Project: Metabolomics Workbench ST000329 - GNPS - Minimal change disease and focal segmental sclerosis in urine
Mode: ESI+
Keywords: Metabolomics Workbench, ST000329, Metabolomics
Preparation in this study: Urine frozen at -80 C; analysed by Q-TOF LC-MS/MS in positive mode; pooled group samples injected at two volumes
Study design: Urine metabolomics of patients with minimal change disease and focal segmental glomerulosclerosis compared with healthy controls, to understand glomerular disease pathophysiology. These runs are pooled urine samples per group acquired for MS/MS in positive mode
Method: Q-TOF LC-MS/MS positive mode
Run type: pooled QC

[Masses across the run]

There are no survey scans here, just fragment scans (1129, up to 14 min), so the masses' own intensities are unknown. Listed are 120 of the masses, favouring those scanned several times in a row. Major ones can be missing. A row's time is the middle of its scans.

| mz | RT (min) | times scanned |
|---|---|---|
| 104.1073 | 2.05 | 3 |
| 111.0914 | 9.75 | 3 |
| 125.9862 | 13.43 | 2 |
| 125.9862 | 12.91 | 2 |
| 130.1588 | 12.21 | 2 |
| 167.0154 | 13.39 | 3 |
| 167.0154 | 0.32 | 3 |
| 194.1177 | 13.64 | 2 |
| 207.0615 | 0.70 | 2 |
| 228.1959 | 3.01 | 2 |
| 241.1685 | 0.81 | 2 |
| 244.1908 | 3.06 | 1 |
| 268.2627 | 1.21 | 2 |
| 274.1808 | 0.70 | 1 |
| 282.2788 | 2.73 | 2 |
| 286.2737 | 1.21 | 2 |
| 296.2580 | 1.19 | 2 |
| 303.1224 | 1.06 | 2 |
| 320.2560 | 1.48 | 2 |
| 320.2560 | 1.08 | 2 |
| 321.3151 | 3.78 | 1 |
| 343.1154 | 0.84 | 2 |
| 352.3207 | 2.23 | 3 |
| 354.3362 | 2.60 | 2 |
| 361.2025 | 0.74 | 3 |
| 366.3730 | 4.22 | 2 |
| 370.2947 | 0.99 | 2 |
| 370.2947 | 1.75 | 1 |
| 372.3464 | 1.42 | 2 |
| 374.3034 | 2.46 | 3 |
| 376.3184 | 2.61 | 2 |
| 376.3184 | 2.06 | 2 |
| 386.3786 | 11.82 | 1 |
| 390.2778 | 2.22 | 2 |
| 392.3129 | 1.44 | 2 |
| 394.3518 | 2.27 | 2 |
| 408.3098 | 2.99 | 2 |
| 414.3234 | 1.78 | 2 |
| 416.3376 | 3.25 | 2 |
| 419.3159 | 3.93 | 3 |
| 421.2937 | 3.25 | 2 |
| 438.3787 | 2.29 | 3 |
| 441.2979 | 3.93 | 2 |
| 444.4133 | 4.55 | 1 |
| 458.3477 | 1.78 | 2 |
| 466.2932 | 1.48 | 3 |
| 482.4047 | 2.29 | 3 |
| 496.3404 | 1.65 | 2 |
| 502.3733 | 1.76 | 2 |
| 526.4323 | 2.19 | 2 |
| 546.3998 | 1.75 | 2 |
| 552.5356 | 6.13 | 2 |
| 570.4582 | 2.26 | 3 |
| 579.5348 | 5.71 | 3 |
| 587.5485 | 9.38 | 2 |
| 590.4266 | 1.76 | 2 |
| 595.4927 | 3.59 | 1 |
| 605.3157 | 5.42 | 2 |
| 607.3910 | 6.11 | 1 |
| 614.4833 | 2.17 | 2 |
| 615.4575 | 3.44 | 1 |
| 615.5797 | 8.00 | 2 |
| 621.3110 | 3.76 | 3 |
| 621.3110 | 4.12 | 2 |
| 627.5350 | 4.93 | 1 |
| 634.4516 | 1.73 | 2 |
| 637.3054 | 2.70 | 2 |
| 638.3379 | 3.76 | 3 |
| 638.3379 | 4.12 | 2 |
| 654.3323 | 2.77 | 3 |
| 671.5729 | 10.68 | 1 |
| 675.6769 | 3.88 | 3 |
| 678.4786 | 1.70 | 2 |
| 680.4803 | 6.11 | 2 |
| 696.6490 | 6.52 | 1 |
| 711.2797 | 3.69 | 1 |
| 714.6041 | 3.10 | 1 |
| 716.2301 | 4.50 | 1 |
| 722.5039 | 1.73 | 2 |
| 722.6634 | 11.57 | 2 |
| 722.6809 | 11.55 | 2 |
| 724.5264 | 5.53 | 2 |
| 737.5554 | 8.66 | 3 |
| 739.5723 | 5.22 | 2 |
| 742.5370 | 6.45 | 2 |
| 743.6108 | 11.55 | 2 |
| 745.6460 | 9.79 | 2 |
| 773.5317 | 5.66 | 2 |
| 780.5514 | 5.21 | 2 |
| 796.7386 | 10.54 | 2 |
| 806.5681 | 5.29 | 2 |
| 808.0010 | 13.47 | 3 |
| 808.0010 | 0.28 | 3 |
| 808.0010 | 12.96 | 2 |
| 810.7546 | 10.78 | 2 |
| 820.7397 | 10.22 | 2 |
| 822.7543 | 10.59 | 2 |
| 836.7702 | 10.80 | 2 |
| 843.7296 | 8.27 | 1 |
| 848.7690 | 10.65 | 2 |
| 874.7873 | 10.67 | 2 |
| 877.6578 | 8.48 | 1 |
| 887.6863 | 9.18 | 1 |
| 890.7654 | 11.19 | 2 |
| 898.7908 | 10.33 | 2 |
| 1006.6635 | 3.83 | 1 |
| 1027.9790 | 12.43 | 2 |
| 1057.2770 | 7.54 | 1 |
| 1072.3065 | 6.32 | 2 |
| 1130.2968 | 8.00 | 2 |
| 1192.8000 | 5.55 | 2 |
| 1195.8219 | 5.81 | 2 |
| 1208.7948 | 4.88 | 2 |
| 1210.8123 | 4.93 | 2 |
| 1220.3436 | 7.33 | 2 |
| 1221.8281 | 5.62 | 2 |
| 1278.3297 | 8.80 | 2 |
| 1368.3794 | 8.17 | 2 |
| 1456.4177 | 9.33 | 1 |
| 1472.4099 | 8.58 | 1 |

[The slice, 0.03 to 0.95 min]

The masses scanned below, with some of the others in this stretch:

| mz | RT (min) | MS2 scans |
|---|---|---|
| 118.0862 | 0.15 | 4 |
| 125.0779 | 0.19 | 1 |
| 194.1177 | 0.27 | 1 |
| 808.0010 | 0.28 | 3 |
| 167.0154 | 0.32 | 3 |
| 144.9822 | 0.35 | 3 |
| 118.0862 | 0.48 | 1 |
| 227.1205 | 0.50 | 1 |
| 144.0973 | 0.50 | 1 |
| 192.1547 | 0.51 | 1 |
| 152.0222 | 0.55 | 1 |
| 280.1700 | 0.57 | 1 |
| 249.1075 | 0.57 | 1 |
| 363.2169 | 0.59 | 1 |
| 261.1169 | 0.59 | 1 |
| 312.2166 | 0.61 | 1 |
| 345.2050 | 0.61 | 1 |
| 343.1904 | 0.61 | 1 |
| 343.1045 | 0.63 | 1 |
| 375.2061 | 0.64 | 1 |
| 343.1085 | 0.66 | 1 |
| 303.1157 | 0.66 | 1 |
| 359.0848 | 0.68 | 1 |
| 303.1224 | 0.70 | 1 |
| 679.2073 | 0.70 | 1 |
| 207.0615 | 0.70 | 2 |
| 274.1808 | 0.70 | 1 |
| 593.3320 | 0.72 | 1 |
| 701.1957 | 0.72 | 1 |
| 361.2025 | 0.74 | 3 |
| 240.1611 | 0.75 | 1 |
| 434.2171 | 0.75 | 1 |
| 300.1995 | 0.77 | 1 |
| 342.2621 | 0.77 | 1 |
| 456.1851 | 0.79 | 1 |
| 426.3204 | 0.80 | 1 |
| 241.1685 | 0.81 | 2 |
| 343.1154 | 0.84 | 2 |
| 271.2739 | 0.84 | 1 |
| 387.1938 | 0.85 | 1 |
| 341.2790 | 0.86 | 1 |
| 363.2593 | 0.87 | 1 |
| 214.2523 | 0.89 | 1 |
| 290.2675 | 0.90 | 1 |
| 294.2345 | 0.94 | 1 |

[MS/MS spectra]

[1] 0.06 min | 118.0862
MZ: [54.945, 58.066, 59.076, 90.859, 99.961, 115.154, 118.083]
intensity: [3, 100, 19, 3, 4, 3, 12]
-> Ion formula C5H12NO2+; adduct and structure open.
Peak assignments:
- 58.066 C3H8N+ (loss of C2H4O2)

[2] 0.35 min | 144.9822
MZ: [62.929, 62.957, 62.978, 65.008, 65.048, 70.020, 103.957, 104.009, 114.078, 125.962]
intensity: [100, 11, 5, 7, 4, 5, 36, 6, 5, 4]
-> Reads as inorganic or metal-containing ion.

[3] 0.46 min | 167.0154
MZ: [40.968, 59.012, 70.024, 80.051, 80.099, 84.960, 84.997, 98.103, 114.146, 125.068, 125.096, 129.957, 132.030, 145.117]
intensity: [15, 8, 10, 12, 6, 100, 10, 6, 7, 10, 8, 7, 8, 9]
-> Reads as inorganic or metal-containing ion. A better scan would help confirm this.

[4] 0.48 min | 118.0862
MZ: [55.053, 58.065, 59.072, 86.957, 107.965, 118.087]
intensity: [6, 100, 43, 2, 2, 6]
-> Ion formula C5H12NO2+; adduct and structure open.
Peak assignments:
- 118.087 C5H12NO2+ (precursor)
- 58.065 C3H8N+ (loss of C2H4O2)

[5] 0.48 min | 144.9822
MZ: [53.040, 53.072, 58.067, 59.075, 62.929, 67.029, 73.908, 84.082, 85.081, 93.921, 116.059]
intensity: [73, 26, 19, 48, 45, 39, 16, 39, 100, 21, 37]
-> Reads as inorganic or metal-containing ion. A better scan would help confirm this.

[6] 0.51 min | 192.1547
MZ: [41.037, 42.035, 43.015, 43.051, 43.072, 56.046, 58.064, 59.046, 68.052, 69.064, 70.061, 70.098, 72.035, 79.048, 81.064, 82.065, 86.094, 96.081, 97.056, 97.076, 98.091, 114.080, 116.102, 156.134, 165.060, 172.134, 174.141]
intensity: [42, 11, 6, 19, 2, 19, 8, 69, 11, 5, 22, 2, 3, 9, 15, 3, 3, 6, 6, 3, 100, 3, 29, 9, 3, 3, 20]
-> Not annotated.

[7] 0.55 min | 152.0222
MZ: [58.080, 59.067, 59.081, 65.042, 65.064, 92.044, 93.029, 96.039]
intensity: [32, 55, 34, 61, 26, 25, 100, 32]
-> Best ion formula, uncertain: C4H7KN3O+. Another ion of the same compound would help confirm this. Some main peaks are unassigned, so the spectrum may be mixed.

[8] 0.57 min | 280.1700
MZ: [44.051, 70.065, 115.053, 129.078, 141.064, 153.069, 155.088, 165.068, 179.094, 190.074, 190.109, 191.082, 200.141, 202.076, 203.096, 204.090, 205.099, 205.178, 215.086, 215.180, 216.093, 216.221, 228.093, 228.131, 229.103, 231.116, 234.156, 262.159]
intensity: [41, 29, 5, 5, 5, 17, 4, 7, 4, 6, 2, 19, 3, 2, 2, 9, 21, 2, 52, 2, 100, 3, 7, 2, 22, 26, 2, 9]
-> Likely E-10-Hydroxynortriptyline, CNCCC=C1c2ccccc2CC(O)c2ccccc21 (C19H21NO, [M+H]+). Class: Dibenzocycloheptenes.
Peak assignments:
- 262.159 C19H20N+ (loss of H2O)
- 231.116 C18H15+
- 216.093 C17H12+•
- 205.099 C16H13+ (loss of C3H9NO)
- 153.069 C12H9+
- 115.053 C9H7+
- 70.065 C4H8N+
Candidates for C19H21NO [M+H]+, with the chance of each:
- E-10-Hydroxynortriptyline, CNCCC=C1c2ccccc2CC(O)c2ccccc21: 78%
- none of these: 22%

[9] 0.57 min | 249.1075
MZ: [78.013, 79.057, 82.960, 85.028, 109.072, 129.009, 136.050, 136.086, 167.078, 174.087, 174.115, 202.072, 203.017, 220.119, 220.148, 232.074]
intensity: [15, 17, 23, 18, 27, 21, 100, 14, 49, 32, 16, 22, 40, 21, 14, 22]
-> Ion formula C8H14N6NaO2+; adduct and structure open. Another ion of the same compound would help confirm this.
Peak assignments:
- 174.087 C7H11N4Na+•
- 167.078 C6H12N2NaO2+ (loss of C2H2N4)
- 136.086 C7H10N3+
- 136.050 C6H6N3O+
- 85.028 C4H5O2+

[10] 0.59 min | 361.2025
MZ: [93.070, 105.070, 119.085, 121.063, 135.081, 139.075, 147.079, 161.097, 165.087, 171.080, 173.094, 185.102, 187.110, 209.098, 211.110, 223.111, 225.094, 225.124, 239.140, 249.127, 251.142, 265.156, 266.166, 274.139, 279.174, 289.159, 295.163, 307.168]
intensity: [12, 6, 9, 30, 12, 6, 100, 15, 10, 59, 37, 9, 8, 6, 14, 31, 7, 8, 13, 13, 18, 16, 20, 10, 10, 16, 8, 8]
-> Best ion formula, uncertain: C21H29O5+. A better scan would help confirm this.

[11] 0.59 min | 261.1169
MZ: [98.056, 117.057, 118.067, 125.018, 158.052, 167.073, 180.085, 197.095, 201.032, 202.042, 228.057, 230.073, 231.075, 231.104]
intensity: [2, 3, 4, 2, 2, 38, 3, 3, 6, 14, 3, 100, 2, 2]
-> Tentatively 3-(4-chlorophenyl)-N-methyl-3-pyridin-2-ylpropan-1-amine, CNCCC(c1ccc(Cl)cc1)c1ccccn1 (C15H17ClN2, [M+H]+). Class: Benzene and substituted derivatives.
Peak assignments:
- 230.073 C14H13ClN+ (loss of CH5N)
- 202.042 C12H9ClN+ (loss of C3H9N)
- 167.073 C12H9N+•
Candidates for C15H17ClN2 [M+H]+, with the chance of each:
- 3-(4-chlorophenyl)-N-methyl-3-pyridin-2-ylpropan-1-amine, CNCCC(c1ccc(Cl)cc1)c1ccccn1: 69%
- none of these: 31%

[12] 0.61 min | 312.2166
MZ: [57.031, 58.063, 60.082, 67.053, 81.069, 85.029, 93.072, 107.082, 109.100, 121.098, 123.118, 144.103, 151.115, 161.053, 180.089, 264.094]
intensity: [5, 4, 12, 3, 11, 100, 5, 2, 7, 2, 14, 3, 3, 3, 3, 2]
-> Level 3: CAR 10:2 | C17H29NO4 | [M+H]+.
Peak assignments:
- 85.029 C4H5O2+
- 81.069 C6H9+

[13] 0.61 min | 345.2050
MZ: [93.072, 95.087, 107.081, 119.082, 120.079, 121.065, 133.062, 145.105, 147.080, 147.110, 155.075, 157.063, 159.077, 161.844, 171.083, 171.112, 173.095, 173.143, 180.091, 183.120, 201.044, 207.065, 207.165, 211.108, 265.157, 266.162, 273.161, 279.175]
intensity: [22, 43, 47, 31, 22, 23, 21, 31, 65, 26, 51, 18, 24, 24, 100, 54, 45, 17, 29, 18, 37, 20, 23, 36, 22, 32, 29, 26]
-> Fragments with one fitting formula: 121.065 C8H9O+, 107.081 C3H11N2O2+.

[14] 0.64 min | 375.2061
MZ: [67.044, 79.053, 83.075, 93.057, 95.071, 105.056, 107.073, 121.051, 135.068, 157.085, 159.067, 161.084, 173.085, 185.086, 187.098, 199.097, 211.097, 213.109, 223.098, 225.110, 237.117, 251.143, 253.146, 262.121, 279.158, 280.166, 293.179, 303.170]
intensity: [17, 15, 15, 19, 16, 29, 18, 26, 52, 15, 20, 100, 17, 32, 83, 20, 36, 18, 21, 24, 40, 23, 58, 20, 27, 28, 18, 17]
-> Formula candidates: C16H31N4O4S+ 0.10.

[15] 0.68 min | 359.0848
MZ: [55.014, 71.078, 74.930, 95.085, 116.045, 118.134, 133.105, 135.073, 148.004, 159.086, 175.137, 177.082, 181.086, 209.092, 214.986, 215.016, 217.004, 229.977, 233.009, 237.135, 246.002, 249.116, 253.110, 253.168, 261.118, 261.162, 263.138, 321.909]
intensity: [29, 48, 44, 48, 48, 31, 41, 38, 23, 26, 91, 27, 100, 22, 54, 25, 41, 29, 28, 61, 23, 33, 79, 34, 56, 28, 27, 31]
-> Fragments with one fitting formula: 118.134 C5H16N3+, 95.085 C7H11+.

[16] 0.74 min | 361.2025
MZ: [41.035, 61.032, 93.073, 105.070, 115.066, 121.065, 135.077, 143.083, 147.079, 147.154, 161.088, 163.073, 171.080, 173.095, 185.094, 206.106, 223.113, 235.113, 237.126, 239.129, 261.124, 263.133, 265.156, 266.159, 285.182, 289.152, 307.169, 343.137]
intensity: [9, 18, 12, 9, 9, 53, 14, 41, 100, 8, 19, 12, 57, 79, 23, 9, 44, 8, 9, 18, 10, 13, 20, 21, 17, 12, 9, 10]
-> Ion C21H29O5+, likely [M+H]+ of C21H28O5; structure open. Some main peaks are unassigned, so the spectrum may be mixed.

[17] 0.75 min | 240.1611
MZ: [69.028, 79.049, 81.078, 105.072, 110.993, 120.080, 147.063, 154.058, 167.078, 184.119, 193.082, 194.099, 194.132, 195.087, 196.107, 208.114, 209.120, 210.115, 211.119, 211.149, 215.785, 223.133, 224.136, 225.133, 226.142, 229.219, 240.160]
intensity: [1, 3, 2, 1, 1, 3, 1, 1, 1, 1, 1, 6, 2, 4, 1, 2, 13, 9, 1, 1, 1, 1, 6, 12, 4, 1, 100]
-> Mass differences fit NH3 to 223.133.

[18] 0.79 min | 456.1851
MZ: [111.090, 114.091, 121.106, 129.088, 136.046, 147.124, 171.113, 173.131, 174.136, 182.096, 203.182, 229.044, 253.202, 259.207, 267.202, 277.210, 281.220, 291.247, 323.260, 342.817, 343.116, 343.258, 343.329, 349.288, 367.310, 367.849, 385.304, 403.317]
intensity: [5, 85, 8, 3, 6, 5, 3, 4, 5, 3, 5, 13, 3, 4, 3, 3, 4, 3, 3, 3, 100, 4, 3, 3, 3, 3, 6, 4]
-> Fragments with one fitting formula: 147.124 C5H15N4O+, 114.091 C6H12NO+.

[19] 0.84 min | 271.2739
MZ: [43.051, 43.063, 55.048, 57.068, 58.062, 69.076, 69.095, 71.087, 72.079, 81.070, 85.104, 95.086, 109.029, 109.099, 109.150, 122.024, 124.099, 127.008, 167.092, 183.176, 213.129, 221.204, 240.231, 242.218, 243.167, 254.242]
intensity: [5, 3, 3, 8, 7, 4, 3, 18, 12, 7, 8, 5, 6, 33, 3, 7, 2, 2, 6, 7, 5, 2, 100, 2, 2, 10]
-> Mass differences fit CH5N to 240.231.

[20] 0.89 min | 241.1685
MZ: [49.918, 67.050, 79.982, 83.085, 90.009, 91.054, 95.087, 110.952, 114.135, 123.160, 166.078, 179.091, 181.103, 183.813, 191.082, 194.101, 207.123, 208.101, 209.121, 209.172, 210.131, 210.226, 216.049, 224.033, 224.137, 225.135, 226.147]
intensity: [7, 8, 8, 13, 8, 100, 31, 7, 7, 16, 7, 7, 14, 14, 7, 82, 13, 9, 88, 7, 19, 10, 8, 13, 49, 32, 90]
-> Best ion formula, uncertain: C16H21N2+. A better scan would help confirm this.

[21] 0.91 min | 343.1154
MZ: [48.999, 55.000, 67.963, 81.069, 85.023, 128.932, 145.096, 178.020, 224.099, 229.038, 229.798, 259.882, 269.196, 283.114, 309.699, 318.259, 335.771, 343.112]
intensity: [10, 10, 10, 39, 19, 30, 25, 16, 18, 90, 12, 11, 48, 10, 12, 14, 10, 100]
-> Best ion formula, uncertain: C17H20NaO6+. A better scan would help confirm this. Some main peaks are unassigned, so the spectrum may be mixed.

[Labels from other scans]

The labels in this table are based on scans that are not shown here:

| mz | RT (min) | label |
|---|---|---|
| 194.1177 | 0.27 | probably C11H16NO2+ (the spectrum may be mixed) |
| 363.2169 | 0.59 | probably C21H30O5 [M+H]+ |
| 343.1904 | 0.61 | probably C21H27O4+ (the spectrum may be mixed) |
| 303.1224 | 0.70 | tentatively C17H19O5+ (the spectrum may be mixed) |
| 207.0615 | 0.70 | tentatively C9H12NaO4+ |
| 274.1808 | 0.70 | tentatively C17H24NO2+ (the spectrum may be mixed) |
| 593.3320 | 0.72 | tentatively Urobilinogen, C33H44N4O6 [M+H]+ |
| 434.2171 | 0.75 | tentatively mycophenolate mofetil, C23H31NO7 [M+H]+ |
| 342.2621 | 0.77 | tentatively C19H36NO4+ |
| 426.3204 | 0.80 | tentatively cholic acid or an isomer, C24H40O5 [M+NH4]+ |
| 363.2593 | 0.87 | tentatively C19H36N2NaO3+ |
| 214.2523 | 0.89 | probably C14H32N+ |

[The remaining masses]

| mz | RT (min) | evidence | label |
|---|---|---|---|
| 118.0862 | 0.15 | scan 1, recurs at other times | C5H12NO2+ (perhaps background, or a peak's tail) |
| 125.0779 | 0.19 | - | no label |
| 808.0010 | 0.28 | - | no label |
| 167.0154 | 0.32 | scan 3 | probably an inorganic or metal-containing ion |
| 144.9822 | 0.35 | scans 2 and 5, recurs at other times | probably an inorganic or metal-containing ion (perhaps background, or a peak's tail) |
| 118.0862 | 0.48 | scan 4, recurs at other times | C5H12NO2+ (perhaps background, or a peak's tail) |
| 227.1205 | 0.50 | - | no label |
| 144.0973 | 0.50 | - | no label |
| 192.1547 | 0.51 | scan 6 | no label |
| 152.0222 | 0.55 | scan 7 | tentatively C4H7KN3O+ (the spectrum may be mixed) |
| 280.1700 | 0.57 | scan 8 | likely E-10-Hydroxynortriptyline, C19H21NO [M+H]+ |
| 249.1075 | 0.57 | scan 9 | probably C8H14N6NaO2+ |
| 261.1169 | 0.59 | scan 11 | tentatively 3-(4-chlorophenyl)-N-methyl-3-pyridin-2-ylpropan-1-amine, C15H17ClN2 [M+H]+ |
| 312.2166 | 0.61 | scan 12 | CAR 10:2, C17H29NO4 [M+H]+ |
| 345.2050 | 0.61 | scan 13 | no label |
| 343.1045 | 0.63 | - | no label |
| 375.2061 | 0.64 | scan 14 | no label |
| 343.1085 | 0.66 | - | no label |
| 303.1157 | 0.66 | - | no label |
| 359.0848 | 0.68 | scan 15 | no label |
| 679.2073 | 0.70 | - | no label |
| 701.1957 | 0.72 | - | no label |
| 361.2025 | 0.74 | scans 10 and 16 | probably C21H28O5 [M+H]+ (the spectrum may be mixed) |
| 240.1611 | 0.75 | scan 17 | no label |
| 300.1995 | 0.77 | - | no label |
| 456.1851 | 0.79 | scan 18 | no label |
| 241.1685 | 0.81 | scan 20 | tentatively C16H21N2+ |
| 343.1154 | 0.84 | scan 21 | tentatively C17H20NaO6+ (the spectrum may be mixed) |
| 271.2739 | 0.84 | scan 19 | no label |
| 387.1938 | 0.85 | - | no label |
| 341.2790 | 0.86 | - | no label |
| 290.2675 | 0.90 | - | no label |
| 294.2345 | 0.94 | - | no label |